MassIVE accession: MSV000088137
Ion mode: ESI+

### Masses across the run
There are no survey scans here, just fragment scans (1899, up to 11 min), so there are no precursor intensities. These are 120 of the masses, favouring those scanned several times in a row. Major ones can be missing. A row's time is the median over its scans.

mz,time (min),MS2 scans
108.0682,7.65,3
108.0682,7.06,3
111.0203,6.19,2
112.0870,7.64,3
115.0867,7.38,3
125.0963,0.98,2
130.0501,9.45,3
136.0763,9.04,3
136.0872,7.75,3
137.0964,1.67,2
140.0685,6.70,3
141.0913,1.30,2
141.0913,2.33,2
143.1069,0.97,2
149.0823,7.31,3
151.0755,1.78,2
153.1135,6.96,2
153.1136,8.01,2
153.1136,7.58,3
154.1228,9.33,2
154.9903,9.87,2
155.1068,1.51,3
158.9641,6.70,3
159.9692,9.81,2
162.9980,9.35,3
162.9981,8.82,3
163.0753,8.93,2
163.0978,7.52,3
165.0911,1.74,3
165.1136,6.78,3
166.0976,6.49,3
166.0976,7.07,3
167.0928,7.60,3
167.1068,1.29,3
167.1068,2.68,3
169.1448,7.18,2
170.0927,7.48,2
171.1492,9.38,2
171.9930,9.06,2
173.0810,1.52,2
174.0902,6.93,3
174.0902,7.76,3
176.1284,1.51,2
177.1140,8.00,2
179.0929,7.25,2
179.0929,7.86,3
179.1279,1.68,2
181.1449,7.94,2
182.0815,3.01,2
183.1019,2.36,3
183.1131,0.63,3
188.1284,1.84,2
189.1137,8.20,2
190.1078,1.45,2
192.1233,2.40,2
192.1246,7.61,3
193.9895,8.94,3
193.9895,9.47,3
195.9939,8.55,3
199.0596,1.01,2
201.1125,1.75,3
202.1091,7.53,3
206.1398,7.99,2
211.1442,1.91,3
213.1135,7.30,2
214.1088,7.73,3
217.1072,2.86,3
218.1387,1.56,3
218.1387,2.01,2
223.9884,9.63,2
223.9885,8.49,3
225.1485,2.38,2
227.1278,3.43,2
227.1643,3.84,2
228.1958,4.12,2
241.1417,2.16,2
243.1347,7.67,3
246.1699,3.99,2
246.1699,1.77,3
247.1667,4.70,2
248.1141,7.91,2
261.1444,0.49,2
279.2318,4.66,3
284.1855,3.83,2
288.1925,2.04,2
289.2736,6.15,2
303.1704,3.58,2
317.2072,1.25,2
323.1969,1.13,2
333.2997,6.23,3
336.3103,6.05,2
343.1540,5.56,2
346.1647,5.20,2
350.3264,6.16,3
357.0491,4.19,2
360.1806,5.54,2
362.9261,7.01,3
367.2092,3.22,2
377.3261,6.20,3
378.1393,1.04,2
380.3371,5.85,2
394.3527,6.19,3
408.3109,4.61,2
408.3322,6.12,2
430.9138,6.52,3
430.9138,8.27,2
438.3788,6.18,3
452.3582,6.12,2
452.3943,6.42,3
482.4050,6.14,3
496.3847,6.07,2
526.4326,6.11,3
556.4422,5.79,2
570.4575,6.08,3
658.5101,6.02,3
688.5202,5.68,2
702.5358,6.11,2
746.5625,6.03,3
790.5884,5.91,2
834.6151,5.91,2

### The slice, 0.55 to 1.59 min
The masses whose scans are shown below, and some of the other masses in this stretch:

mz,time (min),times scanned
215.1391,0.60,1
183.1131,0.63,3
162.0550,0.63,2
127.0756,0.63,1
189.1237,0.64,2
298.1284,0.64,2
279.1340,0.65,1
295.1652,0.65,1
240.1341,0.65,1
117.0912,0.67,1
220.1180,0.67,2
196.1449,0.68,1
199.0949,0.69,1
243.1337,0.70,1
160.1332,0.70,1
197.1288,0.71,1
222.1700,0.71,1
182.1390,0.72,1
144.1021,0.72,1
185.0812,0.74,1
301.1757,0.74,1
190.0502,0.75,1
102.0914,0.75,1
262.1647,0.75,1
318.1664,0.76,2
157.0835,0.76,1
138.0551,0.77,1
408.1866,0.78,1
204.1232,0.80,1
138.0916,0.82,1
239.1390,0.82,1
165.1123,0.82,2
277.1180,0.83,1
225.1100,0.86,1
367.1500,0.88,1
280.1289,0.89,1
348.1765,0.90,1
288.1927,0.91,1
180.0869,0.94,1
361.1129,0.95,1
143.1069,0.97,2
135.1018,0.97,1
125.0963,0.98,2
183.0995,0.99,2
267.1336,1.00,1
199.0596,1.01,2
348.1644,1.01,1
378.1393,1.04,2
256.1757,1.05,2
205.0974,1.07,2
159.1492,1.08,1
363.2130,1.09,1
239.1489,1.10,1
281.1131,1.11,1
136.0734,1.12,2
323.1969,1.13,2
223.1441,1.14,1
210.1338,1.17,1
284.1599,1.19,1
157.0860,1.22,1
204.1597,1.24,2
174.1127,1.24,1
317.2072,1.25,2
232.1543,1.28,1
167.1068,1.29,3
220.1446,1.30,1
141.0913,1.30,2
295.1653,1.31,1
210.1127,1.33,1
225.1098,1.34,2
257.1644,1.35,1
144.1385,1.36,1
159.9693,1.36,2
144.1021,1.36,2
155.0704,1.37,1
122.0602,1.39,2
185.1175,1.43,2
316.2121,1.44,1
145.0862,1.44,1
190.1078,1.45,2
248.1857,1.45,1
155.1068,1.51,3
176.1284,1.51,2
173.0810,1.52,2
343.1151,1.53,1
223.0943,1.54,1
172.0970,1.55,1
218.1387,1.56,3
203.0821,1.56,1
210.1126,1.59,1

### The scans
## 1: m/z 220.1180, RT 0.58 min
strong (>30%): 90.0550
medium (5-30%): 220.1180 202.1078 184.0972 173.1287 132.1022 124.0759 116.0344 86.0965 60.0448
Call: Formula C9H17NO5, ion [M+H]+. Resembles pantothenic acid (CC(C)(CO)C(O)C(=O)NCCC(=O)O) but not peak for peak; possibly an isomer.
Peaks:
  86.0965 C5H12N+
  90.0550 C3H8NO2+
  116.0344 C4H6NO3+
  124.0759 C7H10NO+
  184.0972 C9H14NO3+ (2 H2O lost)
  202.1078 C9H16NO4+ (H2O lost)
  220.1180 C9H18NO5+ (precursor)

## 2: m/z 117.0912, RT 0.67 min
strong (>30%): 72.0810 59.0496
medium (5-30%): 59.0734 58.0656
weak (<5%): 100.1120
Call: Ion formula C6H13O2+; adduct and structure open. Confidence 1.00.
Peaks:
  59.0496 C3H7O+ (C3H6O lost)

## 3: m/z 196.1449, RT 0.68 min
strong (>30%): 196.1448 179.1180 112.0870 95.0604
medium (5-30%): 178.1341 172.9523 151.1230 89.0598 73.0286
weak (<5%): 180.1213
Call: Likely formula C10H17N3O ([M+H]+, ion C10H18N3O+). Confidence 0.95.
Peaks:
  95.0604 C5H7N2+
  112.0870 C5H10N3+ (C5H8O lost)
  151.1230 C9H15N2+ (CH3NO lost)
  178.1341 C10H16N3+ (H2O lost)
  179.1180 C10H15N2O+ (NH3 lost)
  196.1448 C10H18N3O+ (precursor)

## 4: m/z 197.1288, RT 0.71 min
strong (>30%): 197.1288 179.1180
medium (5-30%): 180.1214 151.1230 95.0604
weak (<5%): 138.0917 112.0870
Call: Ion formula probably C10H17N2O2+. Confidence 0.83.
Peaks:
  95.0604 C5H7N2+
  138.0917 C8H12NO+ (C2H5NO lost)
  151.1230 C9H15N2+ (CH2O2 lost)
  179.1180 C10H15N2O+ (H2O lost)
  197.1288 C10H17N2O2+ (precursor)

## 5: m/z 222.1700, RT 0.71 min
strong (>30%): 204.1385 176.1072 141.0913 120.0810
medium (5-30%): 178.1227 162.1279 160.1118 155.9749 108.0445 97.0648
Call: Ion formula C10H24NO4+; adduct and structure open. Much of the strong signal is not assigned to this ion.

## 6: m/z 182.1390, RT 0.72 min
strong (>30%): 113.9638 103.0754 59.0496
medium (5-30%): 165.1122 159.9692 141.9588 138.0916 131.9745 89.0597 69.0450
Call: Likely formula C7H16O4 ([M+NH4]+, ion C7H20NO4+). Much of the strong signal is not assigned to this ion.

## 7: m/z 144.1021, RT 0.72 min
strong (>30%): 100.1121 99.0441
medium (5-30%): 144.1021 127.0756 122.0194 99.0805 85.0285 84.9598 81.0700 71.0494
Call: Ion formula probably C7H14NO2+. Confidence 0.56.
Peaks:
  71.0494 C4H7O+ (C3H7NO lost)
  81.0700 C6H9+ (CH5NO2 lost)
  85.0285 C4H5O2+ (C3H9N lost)
  99.0441 C5H7O2+ (C2H7N lost)
  99.0805 C6H11O+ (CH3NO lost)
  100.1121 C6H14N+ (CO2 lost)
  127.0756 C7H11O2+ (NH3 lost)
  144.1021 C7H14NO2+ (precursor)

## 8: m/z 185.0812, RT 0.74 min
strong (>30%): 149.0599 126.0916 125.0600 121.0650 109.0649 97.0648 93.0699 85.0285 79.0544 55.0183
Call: Mass differences fit 2 H2O to 149.0599, C2H4O2 to 125.0600, CH2O2 + H2O to 121.0650. Fragments with one fitting formula: 125.0600 C7H9O2+, 121.0650 C8H9O+, 109.0649 C7H9O+, 97.0648 C6H9O+, 93.0699 C7H9+, 85.0285 C4H5O2+, 79.0544 C6H7+, 55.0183 C3H3O+.

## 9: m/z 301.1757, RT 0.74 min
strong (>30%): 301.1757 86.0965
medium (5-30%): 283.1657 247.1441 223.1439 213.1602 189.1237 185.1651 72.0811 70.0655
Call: Ion formula C14H25N2O5+; adduct and structure open. Confidence 0.98.
Peaks:
  70.0655 C4H8N+
  72.0811 C4H10N+
  86.0965 C5H12N+
  185.1651 C10H21N2O+
  189.1237 C8H17N2O3+
  213.1602 C11H21N2O2+ (C3H4O3 lost)
  223.1439 C12H19N2O2+ (C2H6O3 lost)
  247.1441 C14H19N2O2+ (3 H2O lost)
  283.1657 C14H23N2O4+ (H2O lost)
  301.1757 C14H25N2O5+ (precursor)

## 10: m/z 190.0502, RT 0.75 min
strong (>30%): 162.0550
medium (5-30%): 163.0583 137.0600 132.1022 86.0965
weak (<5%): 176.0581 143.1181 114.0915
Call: Tentatively Kynurenic acid, O=C(O)c1cc(=O)c2ccccc2[nH]1 (C10H7NO3, [M+H]+). This scan alone may not settle the call. Confidence 0.53.
Candidates for C10H7NO3 [M+H]+, with the chance of each:
  Kynurenic acid, O=C(O)c1cc(=O)c2ccccc2[nH]1: 53%
  8-hydroxy-2-quinolinecarboxylic acid, O=C(O)c1ccc2cccc(O)c2n1: 5%
  something else: 42%
Peaks:
  162.0550 C9H8NO2+ (CO lost)

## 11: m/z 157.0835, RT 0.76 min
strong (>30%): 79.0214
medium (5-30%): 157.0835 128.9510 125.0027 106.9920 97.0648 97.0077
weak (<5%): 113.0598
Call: Ion formula probably C6H14NaO3+. This scan alone may not settle the call. Much of the strong signal is not assigned to this ion.

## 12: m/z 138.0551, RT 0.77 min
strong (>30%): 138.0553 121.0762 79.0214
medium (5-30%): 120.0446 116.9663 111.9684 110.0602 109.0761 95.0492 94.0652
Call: Ion formula probably C7H8NO2+. Much of the strong signal is not assigned to this ion.

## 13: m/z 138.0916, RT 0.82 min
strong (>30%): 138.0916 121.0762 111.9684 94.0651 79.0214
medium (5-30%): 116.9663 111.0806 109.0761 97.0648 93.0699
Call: Ion formula probably C8H12NO+. This scan alone may not settle the call.

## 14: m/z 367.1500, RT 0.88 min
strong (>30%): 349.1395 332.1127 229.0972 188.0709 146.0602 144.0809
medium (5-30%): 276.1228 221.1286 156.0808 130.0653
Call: [M+H]+ of C17H22N2O7; probably 1-beta-D-Glucopyranosyl-L-tryptophan, NC(Cc1cn(C2OC(CO)C(O)C(O)C2O)c2ccccc12)C(=O)O or a near isomer. Confidence 0.84.
Peaks:
  130.0653 C9H8N+
  144.0809 C10H10N+
  146.0602 C9H8NO+
  156.0808 C11H10N+
  188.0709 C11H10NO2+
  221.1286 C12H17N2O2+
  229.0972 C13H13N2O2+
  276.1228 C15H18NO4+ (C2H5NO3 lost)
  332.1127 C17H18NO6+ (H2O + NH3 lost)
  349.1395 C17H21N2O6+ (H2O lost)

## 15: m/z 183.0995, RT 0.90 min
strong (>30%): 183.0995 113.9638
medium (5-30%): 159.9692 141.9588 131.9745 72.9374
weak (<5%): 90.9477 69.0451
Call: Reads as inorganic or metal-containing ion. Confidence 0.80.

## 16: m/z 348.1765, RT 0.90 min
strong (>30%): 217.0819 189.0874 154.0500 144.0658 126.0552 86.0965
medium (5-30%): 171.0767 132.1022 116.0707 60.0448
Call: Likely formula C14H25N3O7 ([M+H]+, ion C14H26N3O7+). Confidence 0.95.
Candidates for C14H25N3O7 [M+H]+, with the chance of each:
  Ser-Glu-Leu, CC(C)CC(NC(=O)C(CCC(=O)O)NC(=O)C(N)CO)C(=O)O: 24%
  Ser-Glu-Ile, CCC(C)C(NC(=O)C(CCC(=O)O)NC(=O)C(N)CO)C(=O)O: 7%
  something else: 69%
Peaks:
  60.0448 C2H6NO+
  86.0965 C5H12N+
  116.0707 C5H10NO2+
  126.0552 C6H8NO2+
  132.1022 C6H14NO2+
  144.0658 C6H10NO3+
  154.0500 C7H8NO3+
  171.0767 C7H11N2O3+
  189.0874 C7H13N2O4+
  217.0819 C8H13N2O5+

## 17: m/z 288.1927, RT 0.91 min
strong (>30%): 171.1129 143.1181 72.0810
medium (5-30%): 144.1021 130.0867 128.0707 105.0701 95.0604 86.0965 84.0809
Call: Tentatively Ala-Val-Val, CC(N)C(=O)NC(C(=O)NC(C(=O)O)C(C)C)C(C)C or a related isomer (C13H25N3O4, [M+H]+). Confidence 0.60.
Peaks:
  72.0810 C4H10N+
  84.0809 C5H10N+
  86.0965 C5H12N+
  95.0604 C5H7N2+
  105.0701 C8H9+
  128.0707 C6H10NO2+
  130.0867 C6H12NO2+
  143.1181 C7H15N2O+
  144.1021 C7H14NO2+
  171.1129 C8H15N2O2+

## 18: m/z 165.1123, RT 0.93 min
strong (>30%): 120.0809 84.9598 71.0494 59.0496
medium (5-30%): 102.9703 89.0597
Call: Fragments with one fitting formula: 120.0809 C8H10N+, 89.0597 C4H9O2+, 59.0496 C3H7O+. Often a marker: 120.0809 (phenylalanine immonium); isomers are possible.

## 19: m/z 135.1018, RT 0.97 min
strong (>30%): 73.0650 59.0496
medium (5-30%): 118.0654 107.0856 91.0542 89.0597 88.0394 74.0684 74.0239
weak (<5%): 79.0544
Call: [M+H]+ of C6H14O3, probably 2-(2-Ethoxyethoxy)ethanol, CCOCCOCCO. This scan alone may not settle the call. Confidence 0.78.
Candidates for C6H14O3 [M+H]+, with the chance of each:
  2-(2-Ethoxyethoxy)ethanol, CCOCCOCCO: 78%
  something else: 22%
Peaks:
  59.0496 C3H7O+ (C3H8O2 lost)
  73.0650 C4H9O+ (C2H6O2 lost)
  89.0597 C4H9O2+ (C2H6O lost)

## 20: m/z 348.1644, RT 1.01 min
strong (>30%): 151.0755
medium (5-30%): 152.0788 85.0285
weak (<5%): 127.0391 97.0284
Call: [M+NH4]+ of C15H22O8; probably COc1cc(CCO)ccc1OC1OC(CO)C(O)C(O)C1O or a near isomer. Confidence 0.80.
Candidates for C15H22O8 [M+NH4]+, with the chance of each:
  COc1cc(CCO)ccc1OC1OC(CO)C(O)C(O)C1O: 12%
  COc1cc(CCOC2OC(CO)C(O)C(O)C2O)ccc1O: 8%
  COc1ccc(CCO)cc1OC1OC(CO)C(O)C(O)C1O (in silico): 3%
  something else: 77%
Peaks:
  85.0285 C4H5O2+
  97.0284 C5H5O2+
  127.0391 C6H7O3+
  151.0755 C9H11O2+

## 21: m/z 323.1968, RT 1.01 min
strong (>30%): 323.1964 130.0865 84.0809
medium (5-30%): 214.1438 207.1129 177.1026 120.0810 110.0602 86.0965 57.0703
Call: Ion formula probably C17H27N2O4+. Confidence 0.73.
Peaks:
  57.0703 C4H9+
  84.0809 C5H10N+
  86.0965 C5H12N+
  110.0602 C6H8NO+
  120.0810 C8H10N+
  130.0865 C6H12NO2+
  177.1026 C10H13N2O+
  207.1129 C11H15N2O2+
  214.1438 C11H20NO3+
  323.1964 C17H27N2O4+ (precursor)

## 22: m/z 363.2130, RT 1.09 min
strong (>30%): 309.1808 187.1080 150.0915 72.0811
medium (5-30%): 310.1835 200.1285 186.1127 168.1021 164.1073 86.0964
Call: Likely formula C16H30N2O7 ([M+H]+, ion C16H31N2O7+). Confidence 0.75.
Peaks:
  72.0811 C4H10N+
  86.0964 C5H12N+
  150.0915 C9H12NO+
  164.1073 C10H14NO+
  168.1021 C9H14NO2+
  186.1127 C9H16NO3+
  187.1080 C8H15N2O3+
  200.1285 C10H18NO3+
  309.1808 C16H25N2O4+ (3 H2O lost)

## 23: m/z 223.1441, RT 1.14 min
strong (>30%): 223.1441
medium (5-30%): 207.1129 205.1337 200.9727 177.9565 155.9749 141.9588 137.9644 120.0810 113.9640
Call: Ion formula probably C12H19N2O2+. The call may need more than this one scan.

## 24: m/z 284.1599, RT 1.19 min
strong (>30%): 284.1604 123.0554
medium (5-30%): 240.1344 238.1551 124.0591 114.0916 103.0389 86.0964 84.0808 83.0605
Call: Tentative formulas, best first: C13H22N3O4+ 0.35. Fragments with one fitting formula: 123.0554 C6H7N2O+, 114.0916 C6H12NO+, 103.0389 C4H7O3+, 86.0964 C5H12N+, 84.0808 C5H10N+, 83.0605 C4H7N2+.

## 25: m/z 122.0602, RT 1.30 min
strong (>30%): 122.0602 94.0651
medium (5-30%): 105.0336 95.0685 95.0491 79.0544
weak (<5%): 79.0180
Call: Ion formula C7H8NO+; adduct and structure open. Confidence 1.00.
Peaks:
  79.0180 C5H3O+ (C2H5N lost)
  79.0544 C6H7+ (HNCO lost)
  94.0651 C6H8N+ (CO lost)
  95.0491 C6H7O+ (HCN lost)
  105.0336 C7H5O+ (NH3 lost)
  122.0602 C7H8NO+ (precursor)

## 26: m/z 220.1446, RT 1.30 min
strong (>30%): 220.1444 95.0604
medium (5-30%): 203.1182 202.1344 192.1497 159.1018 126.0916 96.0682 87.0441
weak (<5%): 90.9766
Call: Likely formula C12H17N3O ([M+H]+, ion C12H18N3O+). Confidence 0.82.
Peaks:
  95.0604 C5H7N2+
  126.0916 C7H12NO+ (C5H6N2 lost)
  192.1497 C11H18N3+ (CO lost)
  202.1344 C12H16N3+ (H2O lost)
  203.1182 C12H15N2O+ (NH3 lost)
  220.1444 C12H18N3O+ (precursor)

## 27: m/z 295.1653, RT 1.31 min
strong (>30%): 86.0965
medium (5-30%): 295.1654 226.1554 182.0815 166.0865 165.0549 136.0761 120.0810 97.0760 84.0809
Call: [M+H]+ of C15H22N2O4: H-Leu-Tyr-OH, CC(C)CC(N)C(=O)NC(Cc1ccc(O)cc1)C(=O)O, or an isomer much like it. Confidence 0.93. Class: Carboxylic acids and derivatives.
Candidates for C15H22N2O4 [M+H]+, with the chance of each:
  H-Leu-Tyr-OH, CC(C)CC(N)C(=O)NC(Cc1ccc(O)cc1)C(=O)O: 22%
  Ile-Tyr, CCC(C)C(N)C(=O)NC(Cc1ccc(O)cc1)C(=O)O: 7%
  something else: 71%
Peaks:
  84.0809 C5H10N+
  86.0965 C5H12N+
  97.0760 C5H9N2+
  120.0810 C8H10N+
  136.0761 C8H10NO+
  165.0549 C9H9O3+
  166.0865 C9H12NO2+
  182.0815 C9H12NO3+
  295.1654 C15H23N2O4+ (precursor)

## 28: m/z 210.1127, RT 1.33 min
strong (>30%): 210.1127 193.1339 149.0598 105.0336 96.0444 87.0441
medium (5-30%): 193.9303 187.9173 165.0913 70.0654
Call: Ion formula C11H16NO3+; adduct and structure open. Confidence 0.96.
Candidates for C11H15NO3 [M+H]+, with the chance of each:
  N,N-bis(2-hydroxyethyl)benzamide, O=C(c1ccccc1)N(CCO)CCO: 21%
  something else: 79%
Peaks:
  70.0654 C4H8N+
  87.0441 C4H7O2+
  96.0444 C5H6NO+
  105.0336 C7H5O+
  149.0598 C9H9O2+ (C2H7NO lost)
  165.0913 C10H13O2+ (CH3NO lost)
  210.1127 C11H16NO3+ (precursor)

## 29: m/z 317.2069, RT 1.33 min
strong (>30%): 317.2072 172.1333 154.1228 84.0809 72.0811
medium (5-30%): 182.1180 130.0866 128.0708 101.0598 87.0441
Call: Likely formula C15H28N2O5 ([M+H]+, ion C15H29N2O5+). Confidence 0.96.
Peaks:
  72.0811 C4H10N+
  84.0809 C5H10N+
  87.0441 C4H7O2+
  101.0598 C5H9O2+
  128.0708 C6H10NO2+
  130.0866 C6H12NO2+
  154.1228 C9H16NO+
  172.1333 C9H18NO2+
  182.1180 C10H16NO2+
  317.2072 C15H29N2O5+ (precursor)

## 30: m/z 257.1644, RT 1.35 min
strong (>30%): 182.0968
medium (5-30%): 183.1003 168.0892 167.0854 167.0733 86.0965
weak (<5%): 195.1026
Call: Likely formula C16H20N2O ([M+H]+, ion C16H21N2O+). Confidence 0.93.
Candidates for C16H20N2O [M+H]+, with the chance of each:
  N-methyl-2-(1-phenyl-1-pyridin-2-ylethoxy)ethanamine, CNCCOC(C)(c1ccccc1)c1ccccn1: 51%
  CC(OCCCN)(c1ccccc1)c1ccccn1 (in silico): 3%
  something else: 46%
Peaks:
  86.0965 C5H12N+
  167.0733 C12H9N+•
  167.0854 C13H11+ (C3H10N2O lost)
  182.0968 C13H12N+ (C3H9NO lost)

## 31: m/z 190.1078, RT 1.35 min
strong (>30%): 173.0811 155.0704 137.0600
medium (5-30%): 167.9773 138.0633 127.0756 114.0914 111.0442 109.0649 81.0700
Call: Ion formula C8H16NO4+; adduct and structure open. Confidence 1.00.
Peaks:
  81.0700 C6H9+
  109.0649 C7H9O+
  111.0442 C6H7O2+
  127.0756 C7H11O2+ (CH5NO2 lost)
  137.0600 C8H9O2+ (2 H2O + NH3 lost)
  155.0704 C8H11O3+ (H2O + NH3 lost)
  173.0811 C8H13O4+ (NH3 lost)

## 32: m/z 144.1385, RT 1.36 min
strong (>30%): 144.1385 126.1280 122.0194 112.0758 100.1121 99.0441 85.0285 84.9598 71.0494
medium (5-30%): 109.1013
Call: Likely formula C8H17NO ([M+H]+, ion C8H18NO+).

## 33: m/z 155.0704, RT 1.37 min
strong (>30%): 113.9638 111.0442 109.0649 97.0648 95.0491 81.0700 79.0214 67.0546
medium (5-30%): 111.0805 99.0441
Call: Ion formula C8H11O3+; adduct and structure open. Confidence 1.00.
Peaks:
  67.0546 C5H7+ (C3H4O3 lost)
  81.0700 C6H9+ (C2H2O3 lost)
  95.0491 C6H7O+ (C2H4O2 lost)
  97.0648 C6H9O+ (C2H2O2 lost)
  99.0441 C5H7O2+ (C3H4O lost)
  109.0649 C7H9O+ (CH2O2 lost)
  111.0442 C6H7O2+ (C2H4O lost)
  111.0805 C7H11O+ (CO2 lost)

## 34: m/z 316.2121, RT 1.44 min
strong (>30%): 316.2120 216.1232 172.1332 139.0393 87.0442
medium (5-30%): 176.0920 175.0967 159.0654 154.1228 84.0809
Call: Likely formula C16H29NO5 ([M+H]+, ion C16H30NO5+). Confidence 0.80.
Candidates for C16H29NO5 [M+H]+, with the chance of each:
  COC(=O)CCC(=O)OCCN1C(C)(C)CC(O)CC1(C)C: 38%
  C=C(CC(=O)OC)OOCCN1C(C)(C)CC(O)CC1(C)C: 7%
  COC(=O)CCC(=O)OCCN1C(C)(C)CCC(O)C1(C)C: 5%
  something else: 50%
Peaks:
  84.0809 C5H10N+
  87.0442 C4H7O2+
  139.0393 C7H7O3+
  154.1228 C9H16NO+
  159.0654 C7H11O4+
  172.1332 C9H18NO2+
  175.0967 C8H15O4+
  176.0920 C7H14NO4+
  216.1232 C10H18NO4+
  316.2120 C16H30NO5+ (precursor)

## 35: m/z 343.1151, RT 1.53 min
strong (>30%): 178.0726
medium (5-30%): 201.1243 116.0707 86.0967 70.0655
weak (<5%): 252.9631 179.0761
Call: Tentative formulas, best first: C15H23N2O3S2+ 0.08. Fragments with one fitting formula: 116.0707 C5H10NO2+, 86.0967 C5H12N+, 70.0655 C4H8N+.

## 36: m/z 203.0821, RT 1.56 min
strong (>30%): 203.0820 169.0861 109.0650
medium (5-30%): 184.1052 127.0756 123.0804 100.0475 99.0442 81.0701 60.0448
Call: Fragments with one fitting formula: 127.0756 C7H11O2+, 123.0804 C8H11O+, 109.0650 C7H9O+, 99.0442 C5H7O2+, 81.0701 C6H9+.

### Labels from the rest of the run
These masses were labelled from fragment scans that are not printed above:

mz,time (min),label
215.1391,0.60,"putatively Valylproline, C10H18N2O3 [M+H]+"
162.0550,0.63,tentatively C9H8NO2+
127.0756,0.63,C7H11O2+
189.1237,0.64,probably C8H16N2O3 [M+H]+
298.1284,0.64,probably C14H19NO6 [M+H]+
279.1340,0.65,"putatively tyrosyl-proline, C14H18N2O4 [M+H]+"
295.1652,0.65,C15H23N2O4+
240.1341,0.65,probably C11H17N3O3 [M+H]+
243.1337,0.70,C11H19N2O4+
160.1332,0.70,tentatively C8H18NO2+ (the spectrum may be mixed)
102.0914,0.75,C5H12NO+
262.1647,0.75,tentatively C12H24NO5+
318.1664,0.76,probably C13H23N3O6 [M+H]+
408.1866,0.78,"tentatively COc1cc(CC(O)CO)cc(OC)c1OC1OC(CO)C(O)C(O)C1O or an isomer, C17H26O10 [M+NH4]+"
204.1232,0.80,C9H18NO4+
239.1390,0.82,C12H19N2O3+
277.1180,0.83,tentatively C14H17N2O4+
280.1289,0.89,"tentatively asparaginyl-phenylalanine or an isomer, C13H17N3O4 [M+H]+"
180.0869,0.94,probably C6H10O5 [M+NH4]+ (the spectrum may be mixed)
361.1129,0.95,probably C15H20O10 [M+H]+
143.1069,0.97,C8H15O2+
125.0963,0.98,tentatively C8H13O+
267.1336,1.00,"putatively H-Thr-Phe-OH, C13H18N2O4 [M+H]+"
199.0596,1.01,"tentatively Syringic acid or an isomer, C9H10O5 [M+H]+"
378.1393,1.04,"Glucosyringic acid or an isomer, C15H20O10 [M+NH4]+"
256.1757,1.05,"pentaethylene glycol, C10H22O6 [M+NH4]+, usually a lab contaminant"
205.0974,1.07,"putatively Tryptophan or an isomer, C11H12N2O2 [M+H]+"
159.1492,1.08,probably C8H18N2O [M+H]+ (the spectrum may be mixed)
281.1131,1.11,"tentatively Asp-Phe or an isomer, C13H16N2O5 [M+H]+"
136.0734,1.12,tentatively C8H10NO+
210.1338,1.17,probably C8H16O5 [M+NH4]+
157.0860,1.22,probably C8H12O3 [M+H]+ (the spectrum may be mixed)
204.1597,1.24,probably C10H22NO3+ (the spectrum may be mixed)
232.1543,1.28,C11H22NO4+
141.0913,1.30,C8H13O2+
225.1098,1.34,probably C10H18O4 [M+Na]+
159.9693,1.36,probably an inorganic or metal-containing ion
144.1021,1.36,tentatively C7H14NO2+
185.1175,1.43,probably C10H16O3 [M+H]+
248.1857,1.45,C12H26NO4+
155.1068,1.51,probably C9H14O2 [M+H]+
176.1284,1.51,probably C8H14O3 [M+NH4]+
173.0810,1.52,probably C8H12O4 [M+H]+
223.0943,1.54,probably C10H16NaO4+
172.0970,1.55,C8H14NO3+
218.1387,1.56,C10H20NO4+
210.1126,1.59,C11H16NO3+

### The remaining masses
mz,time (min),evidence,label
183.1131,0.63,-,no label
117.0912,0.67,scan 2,C6H13O2+
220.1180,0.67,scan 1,"tentatively pantothenic acid or an isomer, C9H17NO5 [M+H]+"
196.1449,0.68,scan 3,probably C10H17N3O [M+H]+
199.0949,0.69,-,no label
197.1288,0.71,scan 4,tentatively C10H17N2O2+
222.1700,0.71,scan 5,probably C10H24NO4+ (the spectrum may be mixed)
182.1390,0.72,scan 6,probably C7H16O4 [M+NH4]+ (the spectrum may be mixed)
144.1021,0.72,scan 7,tentatively C7H14NO2+
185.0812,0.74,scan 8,no label
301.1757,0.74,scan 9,C14H25N2O5+
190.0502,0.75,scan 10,"tentatively Kynurenic acid, C10H7NO3 [M+H]+"
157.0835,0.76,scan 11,tentatively C6H14NaO3+ (the spectrum may be mixed)
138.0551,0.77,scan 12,tentatively C7H8NO2+ (the spectrum may be mixed)
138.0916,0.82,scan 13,tentatively C8H12NO+
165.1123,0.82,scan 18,no label
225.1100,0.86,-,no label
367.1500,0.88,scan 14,"likely 1-beta-D-Glucopyranosyl-L-tryptophan or an isomer, C17H22N2O7 [M+H]+"
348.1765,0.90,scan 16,probably C14H25N3O7 [M+H]+
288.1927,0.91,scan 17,"tentatively Ala-Val-Val or an isomer, C13H25N3O4 [M+H]+"
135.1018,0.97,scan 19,"likely 2-(2-Ethoxyethoxy)ethanol, C6H14O3 [M+H]+, usually a lab contaminant"
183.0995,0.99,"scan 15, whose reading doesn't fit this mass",no label
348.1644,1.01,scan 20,"likely COc1cc(CCO)ccc1OC1OC(CO)C(O)C(O)C1O or an isomer, C15H22O8 [M+NH4]+"
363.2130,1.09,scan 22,probably C16H30N2O7 [M+H]+
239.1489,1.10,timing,"probably [M+H]+ of the molecule that gives 256.1757 (pentaethylene glycol), usually a lab contaminant"
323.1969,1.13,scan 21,tentatively C17H27N2O4+
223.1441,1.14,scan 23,tentatively C12H19N2O2+
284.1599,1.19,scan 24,no label
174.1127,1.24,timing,probably [M+NH4]+ of the molecule that gives 157.0860 (C8H12O3)
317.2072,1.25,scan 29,probably C15H28N2O5 [M+H]+
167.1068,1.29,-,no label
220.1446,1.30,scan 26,probably C12H17N3O [M+H]+
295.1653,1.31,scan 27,"H-Leu-Tyr-OH or an isomer, C15H22N2O4 [M+H]+"
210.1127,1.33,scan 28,C11H16NO3+
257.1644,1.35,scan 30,probably C16H20N2O [M+H]+
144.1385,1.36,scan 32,probably C8H17NO [M+H]+
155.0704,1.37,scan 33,C8H11O3+
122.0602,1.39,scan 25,C7H8NO+
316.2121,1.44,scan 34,probably C16H29NO5 [M+H]+
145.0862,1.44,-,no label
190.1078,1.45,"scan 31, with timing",probably [M+NH4]+ of the molecule that gives 173.0810 (C8H12O4)
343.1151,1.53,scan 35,no label
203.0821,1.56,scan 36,no label

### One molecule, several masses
- At 1.05 min, 2 masses probably come from one molecule, pentaethylene glycol (C10H22O6), usually a lab contaminant: 256.1757 [M+NH4]+ and 239.1489 [M+H]+.
- At 1.22 min, 2 masses probably come from one molecule, C8H12O3: 157.0860 [M+H]+ and 174.1127 [M+NH4]+.
- At 1.52 min, 2 masses probably come from one molecule, C8H12O4: 173.0810 [M+H]+ and 190.1078 [M+NH4]+.